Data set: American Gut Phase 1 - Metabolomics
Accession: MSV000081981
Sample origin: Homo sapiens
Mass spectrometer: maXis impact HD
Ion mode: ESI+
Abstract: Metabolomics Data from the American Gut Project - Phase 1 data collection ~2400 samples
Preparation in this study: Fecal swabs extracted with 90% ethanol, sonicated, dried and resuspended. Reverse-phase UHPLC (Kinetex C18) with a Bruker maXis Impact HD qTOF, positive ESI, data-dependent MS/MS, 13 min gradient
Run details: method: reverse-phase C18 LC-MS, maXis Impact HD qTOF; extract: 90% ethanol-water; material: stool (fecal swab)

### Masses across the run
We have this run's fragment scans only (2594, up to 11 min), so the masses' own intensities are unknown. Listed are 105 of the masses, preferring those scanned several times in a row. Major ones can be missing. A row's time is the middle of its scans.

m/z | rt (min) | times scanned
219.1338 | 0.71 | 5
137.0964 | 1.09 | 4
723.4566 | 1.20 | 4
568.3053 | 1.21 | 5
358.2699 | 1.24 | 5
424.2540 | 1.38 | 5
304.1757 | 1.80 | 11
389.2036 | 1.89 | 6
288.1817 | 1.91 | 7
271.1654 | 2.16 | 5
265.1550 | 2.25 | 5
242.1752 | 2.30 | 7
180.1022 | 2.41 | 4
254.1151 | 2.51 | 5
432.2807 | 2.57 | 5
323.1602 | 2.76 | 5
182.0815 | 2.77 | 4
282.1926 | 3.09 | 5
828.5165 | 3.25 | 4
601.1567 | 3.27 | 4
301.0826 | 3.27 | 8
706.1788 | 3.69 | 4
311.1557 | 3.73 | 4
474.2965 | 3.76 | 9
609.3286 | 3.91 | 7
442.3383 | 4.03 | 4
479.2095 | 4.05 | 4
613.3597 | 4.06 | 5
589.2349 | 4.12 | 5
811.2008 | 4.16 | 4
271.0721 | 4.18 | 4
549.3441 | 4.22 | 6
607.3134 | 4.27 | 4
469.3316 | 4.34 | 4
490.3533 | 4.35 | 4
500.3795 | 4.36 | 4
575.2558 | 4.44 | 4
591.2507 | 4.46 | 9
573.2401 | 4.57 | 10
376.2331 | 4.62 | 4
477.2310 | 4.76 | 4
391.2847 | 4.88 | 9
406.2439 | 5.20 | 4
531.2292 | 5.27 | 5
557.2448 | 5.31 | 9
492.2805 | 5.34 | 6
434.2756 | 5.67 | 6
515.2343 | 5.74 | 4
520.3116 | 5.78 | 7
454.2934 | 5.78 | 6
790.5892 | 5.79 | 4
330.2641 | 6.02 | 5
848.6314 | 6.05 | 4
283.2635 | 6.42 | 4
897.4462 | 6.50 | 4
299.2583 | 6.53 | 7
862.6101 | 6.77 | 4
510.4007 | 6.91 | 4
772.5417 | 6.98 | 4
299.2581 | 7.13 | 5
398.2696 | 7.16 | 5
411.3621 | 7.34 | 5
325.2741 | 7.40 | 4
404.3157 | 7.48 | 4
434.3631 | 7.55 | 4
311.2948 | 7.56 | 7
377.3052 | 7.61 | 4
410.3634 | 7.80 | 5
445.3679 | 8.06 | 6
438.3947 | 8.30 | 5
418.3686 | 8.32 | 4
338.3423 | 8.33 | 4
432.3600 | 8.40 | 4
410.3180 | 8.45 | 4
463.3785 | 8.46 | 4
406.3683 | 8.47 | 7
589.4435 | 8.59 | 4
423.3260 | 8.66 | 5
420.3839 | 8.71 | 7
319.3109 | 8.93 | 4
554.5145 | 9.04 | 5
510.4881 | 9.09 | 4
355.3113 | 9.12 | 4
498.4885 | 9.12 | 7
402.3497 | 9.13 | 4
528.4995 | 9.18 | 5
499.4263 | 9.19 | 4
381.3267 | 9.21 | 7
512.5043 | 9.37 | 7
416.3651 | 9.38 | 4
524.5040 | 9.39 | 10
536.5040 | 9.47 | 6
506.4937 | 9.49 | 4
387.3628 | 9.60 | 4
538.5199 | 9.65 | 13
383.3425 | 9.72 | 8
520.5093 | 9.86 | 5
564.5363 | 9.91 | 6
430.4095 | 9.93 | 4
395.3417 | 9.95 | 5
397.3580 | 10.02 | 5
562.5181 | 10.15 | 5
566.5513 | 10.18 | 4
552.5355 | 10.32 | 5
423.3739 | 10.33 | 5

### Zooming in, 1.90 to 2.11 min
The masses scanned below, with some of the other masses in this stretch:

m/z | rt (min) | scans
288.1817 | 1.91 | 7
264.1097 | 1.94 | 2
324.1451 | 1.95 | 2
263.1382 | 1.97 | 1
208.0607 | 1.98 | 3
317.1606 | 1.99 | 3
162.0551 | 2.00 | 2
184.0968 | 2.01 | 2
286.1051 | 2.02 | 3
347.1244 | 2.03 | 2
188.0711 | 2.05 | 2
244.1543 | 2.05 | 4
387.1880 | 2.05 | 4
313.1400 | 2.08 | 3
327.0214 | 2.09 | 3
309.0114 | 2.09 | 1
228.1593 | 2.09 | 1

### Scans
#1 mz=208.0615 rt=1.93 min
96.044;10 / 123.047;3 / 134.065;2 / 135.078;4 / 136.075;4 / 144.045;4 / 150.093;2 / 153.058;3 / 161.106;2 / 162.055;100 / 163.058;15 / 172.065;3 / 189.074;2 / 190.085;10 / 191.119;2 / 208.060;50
C10H10NO4+; most likely C10H9NO4 as [M+H]+. No structure assigned. This scan alone may not settle the call. Estimated probability 0.89.
Peak assignments: 208.060 = precursor; 162.055 = C9H8NO2+ (loss of CH2O2); 96.044 = C5H6NO+ (loss of C5H4O3)
Ranked candidates for C10H9NO4 [M+H]+: 2-(7-hydroxy-2-oxo-1,3-dihydroindol-3-yl)acetic acid, O=C(O)CC1C(=O)Nc2c(O)cccc21, p=0.11; 2-(6-hydroxy-2-oxo-1,3-dihydroindol-3-yl)acetic acid, O=C(O)CC1C(=O)Nc2cc(O)ccc21, p=0.04; other, p=0.85

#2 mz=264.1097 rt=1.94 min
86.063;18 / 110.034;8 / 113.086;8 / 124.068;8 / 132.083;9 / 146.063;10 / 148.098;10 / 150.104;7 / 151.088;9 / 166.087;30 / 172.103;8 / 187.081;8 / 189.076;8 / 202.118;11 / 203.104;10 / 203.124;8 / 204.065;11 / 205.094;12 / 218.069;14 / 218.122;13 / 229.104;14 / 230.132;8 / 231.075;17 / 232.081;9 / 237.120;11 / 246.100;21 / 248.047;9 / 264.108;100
Precursor loses H2O to 246.100. Low-mass fragments fit 148.098 C6H14NO3+.

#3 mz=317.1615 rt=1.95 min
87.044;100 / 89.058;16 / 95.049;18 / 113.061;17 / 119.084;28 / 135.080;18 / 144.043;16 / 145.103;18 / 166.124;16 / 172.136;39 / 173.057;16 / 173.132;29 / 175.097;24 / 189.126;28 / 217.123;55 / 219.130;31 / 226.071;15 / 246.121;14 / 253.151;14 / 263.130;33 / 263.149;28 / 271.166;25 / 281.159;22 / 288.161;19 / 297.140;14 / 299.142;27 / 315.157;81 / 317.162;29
Precursor loses 3 H2O to 263.130. Low-mass fragments fit 95.049 C6H7O+, 87.044 C4H7O2+.

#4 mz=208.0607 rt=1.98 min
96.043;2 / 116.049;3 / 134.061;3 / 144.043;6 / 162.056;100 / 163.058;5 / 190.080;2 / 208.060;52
C10H10NO4+; most likely C10H9NO4 as [M+H]+. No structure assigned. Estimated probability 0.97. Likely class: Indoles and derivatives.
Peak assignments: 208.060 = precursor; 162.056 = C9H8NO2+ (loss of CH2O2)
Ranked candidates for C10H9NO4 [M+H]+: 2-(7-hydroxy-2-oxo-1,3-dihydroindol-3-yl)acetic acid, O=C(O)CC1C(=O)Nc2c(O)cccc21, p=0.14; 2-(6-hydroxy-2-oxo-1,3-dihydroindol-3-yl)acetic acid, O=C(O)CC1C(=O)Nc2cc(O)ccc21, p=0.05; 2-(5-hydroxy-2-oxo-1,3-dihydroindol-3-yl)acetic acid, O=C(O)CC1C(=O)Nc2ccc(O)cc21 (in silico), p=0.03; other, p=0.78

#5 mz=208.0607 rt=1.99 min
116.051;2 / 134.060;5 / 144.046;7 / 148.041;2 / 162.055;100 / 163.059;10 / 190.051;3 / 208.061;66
C10H10NO4+; most likely C10H9NO4 as [M+H]+. No structure assigned. This scan alone may not settle the call. Estimated probability 0.91.
Peak assignments: 208.061 = precursor; 162.055 = C9H8NO2+ (loss of CH2O2); 134.060 = C8H8NO+ (loss of C2H2O3)
Ranked candidates for C10H9NO4 [M+H]+: 2-(6-hydroxy-2-oxo-1,3-dihydroindol-3-yl)acetic acid, O=C(O)CC1C(=O)Nc2cc(O)ccc21, p=0.07; 2-(7-hydroxy-2-oxo-1,3-dihydroindol-3-yl)acetic acid, O=C(O)CC1C(=O)Nc2c(O)cccc21, p=0.06; 2-(5-hydroxy-2-oxo-1,3-dihydroindol-3-yl)acetic acid, O=C(O)CC1C(=O)Nc2ccc(O)cc21 (in silico), p=0.04; other, p=0.83

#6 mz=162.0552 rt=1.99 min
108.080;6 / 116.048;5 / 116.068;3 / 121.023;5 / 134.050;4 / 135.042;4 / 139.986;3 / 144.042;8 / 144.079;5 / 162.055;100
Ion formula C9H8NO2+; adduct and structure open. This scan alone may not settle the call.

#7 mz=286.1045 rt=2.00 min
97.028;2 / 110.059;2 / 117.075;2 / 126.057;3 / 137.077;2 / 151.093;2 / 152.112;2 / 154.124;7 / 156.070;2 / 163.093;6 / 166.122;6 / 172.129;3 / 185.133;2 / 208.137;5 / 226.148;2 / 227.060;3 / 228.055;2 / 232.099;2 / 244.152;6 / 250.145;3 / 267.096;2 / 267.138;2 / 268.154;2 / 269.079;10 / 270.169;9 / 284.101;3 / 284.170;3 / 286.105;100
Tentative composition C14H17NNaO4+. Another ion of the same compound would help confirm this.

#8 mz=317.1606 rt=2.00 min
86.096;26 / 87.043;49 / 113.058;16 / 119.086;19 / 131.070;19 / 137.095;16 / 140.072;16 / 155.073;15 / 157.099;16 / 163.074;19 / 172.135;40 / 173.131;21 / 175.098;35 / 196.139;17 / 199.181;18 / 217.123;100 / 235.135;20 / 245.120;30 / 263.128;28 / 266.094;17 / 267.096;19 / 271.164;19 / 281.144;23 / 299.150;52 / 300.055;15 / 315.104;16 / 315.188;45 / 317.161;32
Precursor loses H2O to 299.150. Candidate ion formulas, none certain: C16H21N4O3+, score 0.77. If right, neutral C16H20N4O3, [M+H]+. Under C16H21N4O3+: fragments: 299.150 C16H19N4O2+, 217.123 C14H17O2+, 175.098 C9H11N4+, 140.072 C7H10NO2+, 131.070 C6H11O3+, 119.086 C9H11+, 86.096 C5H12N+.

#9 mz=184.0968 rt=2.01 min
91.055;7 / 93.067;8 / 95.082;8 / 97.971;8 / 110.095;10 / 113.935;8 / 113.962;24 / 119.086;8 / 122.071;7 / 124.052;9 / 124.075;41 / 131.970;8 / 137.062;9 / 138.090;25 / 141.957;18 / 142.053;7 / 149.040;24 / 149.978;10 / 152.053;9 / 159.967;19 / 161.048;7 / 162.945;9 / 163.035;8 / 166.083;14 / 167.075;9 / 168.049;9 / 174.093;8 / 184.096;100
C9H14NO3+; most likely C9H13NO3 as [M+H]+. No structure assigned.

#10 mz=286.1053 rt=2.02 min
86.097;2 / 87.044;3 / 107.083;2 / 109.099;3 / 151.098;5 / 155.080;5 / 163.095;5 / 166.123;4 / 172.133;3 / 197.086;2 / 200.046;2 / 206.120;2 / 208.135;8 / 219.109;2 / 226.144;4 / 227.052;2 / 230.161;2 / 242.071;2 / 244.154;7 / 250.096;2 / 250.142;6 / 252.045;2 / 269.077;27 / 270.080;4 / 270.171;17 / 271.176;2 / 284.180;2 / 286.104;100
Tentative composition C14H17NNaO4+. Another ion of the same compound would help confirm this.

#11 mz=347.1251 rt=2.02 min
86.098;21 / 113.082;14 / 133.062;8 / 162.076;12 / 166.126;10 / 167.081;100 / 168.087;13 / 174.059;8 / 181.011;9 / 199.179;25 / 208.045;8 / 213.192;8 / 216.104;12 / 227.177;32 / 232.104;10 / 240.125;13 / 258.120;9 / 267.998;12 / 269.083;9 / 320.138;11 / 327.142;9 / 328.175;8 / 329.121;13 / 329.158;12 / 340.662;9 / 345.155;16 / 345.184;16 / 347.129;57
Low-mass fragments fit 162.076 C6H12NO4+, 113.082 C4H9N4+.

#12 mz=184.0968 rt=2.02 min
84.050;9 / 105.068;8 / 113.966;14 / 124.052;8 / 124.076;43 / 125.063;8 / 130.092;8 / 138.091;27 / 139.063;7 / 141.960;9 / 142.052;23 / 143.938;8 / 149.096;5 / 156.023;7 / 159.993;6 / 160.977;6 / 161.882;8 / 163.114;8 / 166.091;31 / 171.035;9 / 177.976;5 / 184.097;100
C9H14NO3+; most likely C9H13NO3 as [M+H]+. No structure assigned.

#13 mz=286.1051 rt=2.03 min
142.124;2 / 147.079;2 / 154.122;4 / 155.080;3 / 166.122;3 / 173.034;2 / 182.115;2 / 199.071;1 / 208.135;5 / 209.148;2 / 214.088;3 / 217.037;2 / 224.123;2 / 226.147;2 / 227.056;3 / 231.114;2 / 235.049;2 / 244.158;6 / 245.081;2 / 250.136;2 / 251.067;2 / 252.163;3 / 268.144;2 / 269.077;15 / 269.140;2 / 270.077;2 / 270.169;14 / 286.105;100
Ion formula C14H17NNaO4+; adduct and structure open. Another ion of the same compound would help confirm this.

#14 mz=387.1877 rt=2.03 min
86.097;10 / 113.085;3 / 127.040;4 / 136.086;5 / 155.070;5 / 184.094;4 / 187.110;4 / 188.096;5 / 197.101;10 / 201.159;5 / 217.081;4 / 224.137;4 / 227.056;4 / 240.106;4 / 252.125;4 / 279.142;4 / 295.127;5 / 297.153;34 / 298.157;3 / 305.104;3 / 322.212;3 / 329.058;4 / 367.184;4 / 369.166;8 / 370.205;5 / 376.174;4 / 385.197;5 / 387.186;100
Low-mass fragments fit 155.070 C8H11O3+, 127.040 C6H7O3+, 86.097 C5H12N+.

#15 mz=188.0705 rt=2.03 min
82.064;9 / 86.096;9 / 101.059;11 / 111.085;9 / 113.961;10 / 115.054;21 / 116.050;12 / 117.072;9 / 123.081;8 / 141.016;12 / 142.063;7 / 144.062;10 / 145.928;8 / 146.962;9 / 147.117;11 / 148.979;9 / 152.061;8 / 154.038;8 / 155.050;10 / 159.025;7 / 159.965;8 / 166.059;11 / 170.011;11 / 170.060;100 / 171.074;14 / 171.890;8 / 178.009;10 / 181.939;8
Ion formula C11H10NO2+; adduct and structure open. Estimated probability 1.00.
Peak assignments: 170.060 = C11H8NO+ (loss of H2O); 116.050 = C8H6N+ (loss of C3H4O2); 115.054 = C9H7+ (loss of C2H3NO2)

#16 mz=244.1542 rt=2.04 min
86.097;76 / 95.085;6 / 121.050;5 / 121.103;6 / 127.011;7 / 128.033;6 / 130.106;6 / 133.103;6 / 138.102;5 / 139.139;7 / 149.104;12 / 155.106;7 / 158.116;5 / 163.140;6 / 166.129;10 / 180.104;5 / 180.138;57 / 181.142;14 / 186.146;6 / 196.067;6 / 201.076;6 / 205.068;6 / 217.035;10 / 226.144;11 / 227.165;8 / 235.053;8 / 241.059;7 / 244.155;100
Ion formula C12H22NO4+; adduct and structure open. Estimated probability 0.96. Likely class: Carboxylic acids and derivatives.
Peak assignments: 244.155 = precursor; 226.144 = C12H20NO3+ (loss of H2O); 180.138 = C11H18NO+ (loss of CH2O2 + H2O); 155.106 = C9H15O2+ (loss of C3H7NO2); 121.050 = C4H9O4+ (loss of C8H13N); 95.085 = C7H11+ (loss of C5H11NO4); 86.097 = C5H12N+ (loss of C7H10O4)

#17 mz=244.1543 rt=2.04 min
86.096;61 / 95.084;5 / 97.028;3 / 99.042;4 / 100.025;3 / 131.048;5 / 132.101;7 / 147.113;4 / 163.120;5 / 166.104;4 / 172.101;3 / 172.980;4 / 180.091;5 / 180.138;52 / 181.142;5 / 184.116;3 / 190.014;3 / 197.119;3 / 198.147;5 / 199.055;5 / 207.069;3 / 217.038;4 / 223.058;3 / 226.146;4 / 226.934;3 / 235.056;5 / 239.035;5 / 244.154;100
Ion formula C12H22NO4+; adduct and structure open. Estimated probability 1.00. Likely class: Carboxylic acids and derivatives.
Peak assignments: 244.154 = precursor; 180.138 = C11H18NO+ (loss of CH2O2 + H2O); 132.101 = C6H14NO2+ (loss of C6H8O2); 97.028 = C5H5O2+ (loss of C7H17NO2); 86.096 = C5H12N+ (loss of C7H10O4)

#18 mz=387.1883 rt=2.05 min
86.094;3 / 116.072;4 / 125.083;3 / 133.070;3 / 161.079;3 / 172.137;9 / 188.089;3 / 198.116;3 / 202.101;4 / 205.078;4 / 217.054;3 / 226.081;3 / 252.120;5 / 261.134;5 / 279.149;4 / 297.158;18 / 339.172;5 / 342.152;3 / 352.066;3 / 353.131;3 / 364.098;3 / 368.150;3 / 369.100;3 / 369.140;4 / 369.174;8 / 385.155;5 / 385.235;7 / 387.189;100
Low-mass fragments fit 125.083 C5H9N4+.

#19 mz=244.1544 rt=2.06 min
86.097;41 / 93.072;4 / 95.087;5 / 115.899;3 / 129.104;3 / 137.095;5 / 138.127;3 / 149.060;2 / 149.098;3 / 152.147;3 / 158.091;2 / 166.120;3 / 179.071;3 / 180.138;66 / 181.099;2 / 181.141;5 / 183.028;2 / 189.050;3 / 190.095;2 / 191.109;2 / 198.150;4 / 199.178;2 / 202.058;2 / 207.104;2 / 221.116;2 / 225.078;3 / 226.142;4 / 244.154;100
Ion formula C12H22NO4+; adduct and structure open. Estimated probability 0.98. Likely class: Carboxylic acids and derivatives.
Peak assignments: 244.154 = precursor; 180.138 = C11H18NO+ (loss of CH2O2 + H2O); 86.097 = C5H12N+ (loss of C7H10O4)

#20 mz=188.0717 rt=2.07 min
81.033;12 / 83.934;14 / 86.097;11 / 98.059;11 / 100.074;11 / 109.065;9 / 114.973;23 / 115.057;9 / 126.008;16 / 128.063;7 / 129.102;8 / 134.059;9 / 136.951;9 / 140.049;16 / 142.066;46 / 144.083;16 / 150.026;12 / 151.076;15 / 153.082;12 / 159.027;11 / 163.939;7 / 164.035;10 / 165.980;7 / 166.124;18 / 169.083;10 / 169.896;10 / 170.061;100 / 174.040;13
Precursor loses H2O to 170.061, CH2O2 to 142.066. Low-mass fragments fit 109.065 C7H9O+.

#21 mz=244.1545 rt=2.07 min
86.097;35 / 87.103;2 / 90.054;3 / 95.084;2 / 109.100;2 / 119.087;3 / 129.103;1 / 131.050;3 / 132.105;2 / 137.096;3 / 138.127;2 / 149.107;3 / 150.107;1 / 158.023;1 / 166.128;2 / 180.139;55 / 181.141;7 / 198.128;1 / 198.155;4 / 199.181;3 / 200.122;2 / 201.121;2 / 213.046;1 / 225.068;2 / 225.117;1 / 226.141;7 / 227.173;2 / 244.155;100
Ion formula C12H22NO4+; adduct and structure open. Estimated probability 0.98. Likely class: Carboxylic acids and derivatives.
Peak assignments: 244.155 = precursor; 180.139 = C11H18NO+ (loss of CH2O2 + H2O); 137.096 = C9H13O+ (loss of C3H9NO3); 131.050 = C9H7O+; 90.054 = C3H8NO2+ (loss of C9H14O2); 86.097 = C5H12N+ (loss of C7H10O4)

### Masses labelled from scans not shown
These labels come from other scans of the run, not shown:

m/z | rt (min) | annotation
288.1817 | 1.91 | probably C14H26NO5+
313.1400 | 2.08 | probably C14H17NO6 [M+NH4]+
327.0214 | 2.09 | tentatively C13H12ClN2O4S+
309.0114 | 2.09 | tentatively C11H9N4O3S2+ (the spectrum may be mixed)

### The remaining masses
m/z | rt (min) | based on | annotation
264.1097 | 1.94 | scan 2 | unassigned
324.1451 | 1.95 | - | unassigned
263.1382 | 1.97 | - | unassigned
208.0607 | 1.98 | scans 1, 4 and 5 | probably C10H9NO4 [M+H]+
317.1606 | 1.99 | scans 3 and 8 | unassigned
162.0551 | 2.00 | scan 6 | probably C9H8NO2+
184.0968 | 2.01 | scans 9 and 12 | probably C9H13NO3 [M+H]+
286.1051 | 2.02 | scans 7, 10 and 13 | tentatively C14H17NNaO4+
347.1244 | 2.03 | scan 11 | unassigned
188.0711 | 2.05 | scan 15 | C11H10NO2+
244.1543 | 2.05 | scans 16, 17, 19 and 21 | C12H22NO4+
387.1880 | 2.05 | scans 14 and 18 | unassigned
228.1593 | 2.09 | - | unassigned